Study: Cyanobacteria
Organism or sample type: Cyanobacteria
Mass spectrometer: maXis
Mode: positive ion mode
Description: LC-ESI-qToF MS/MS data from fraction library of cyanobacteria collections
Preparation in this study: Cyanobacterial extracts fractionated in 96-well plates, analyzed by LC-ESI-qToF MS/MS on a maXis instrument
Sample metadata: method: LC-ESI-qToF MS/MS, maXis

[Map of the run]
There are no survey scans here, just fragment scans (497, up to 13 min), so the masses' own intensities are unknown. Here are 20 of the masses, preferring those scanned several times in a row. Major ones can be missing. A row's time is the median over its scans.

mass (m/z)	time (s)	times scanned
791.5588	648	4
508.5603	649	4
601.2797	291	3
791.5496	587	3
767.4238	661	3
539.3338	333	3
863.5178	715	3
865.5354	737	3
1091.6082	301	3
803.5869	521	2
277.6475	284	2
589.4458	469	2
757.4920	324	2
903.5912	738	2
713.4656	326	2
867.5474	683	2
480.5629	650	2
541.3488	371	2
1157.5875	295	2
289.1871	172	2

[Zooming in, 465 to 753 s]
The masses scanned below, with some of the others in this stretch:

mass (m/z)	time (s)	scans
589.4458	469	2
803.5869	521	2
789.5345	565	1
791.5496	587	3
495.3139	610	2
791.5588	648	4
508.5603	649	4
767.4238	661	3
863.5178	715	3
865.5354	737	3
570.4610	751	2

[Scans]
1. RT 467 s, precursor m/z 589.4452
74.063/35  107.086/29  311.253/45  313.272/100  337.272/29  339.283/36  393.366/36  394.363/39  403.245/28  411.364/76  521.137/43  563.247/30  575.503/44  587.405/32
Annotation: Tentative composition C36H61O6+.

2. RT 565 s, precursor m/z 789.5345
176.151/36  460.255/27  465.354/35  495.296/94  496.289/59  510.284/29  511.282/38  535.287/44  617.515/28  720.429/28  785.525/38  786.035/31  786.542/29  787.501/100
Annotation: Tentative composition C40H78NaO13+. Another ion of the same compound would help confirm this.

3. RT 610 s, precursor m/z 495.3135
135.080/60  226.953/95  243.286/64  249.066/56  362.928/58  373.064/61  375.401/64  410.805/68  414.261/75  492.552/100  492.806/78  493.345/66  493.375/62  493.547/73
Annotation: Tentative composition C29H44NaO5+. Another ion of the same compound would help confirm this.

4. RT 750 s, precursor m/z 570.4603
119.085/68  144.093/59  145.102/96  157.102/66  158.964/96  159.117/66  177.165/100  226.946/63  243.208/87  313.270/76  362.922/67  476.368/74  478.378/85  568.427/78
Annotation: Tentative composition C29H64NO9+. This spectrum alone may not be enough to confirm it.

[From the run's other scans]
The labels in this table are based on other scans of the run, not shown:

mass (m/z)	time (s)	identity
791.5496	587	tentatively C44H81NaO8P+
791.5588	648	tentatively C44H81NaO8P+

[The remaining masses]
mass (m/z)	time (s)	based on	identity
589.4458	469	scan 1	tentatively C36H61O6+
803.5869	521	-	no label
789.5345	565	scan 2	tentatively C40H78NaO13+
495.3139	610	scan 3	tentatively C29H44NaO5+
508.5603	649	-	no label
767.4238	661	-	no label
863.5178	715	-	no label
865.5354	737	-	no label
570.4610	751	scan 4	tentatively C29H64NO9+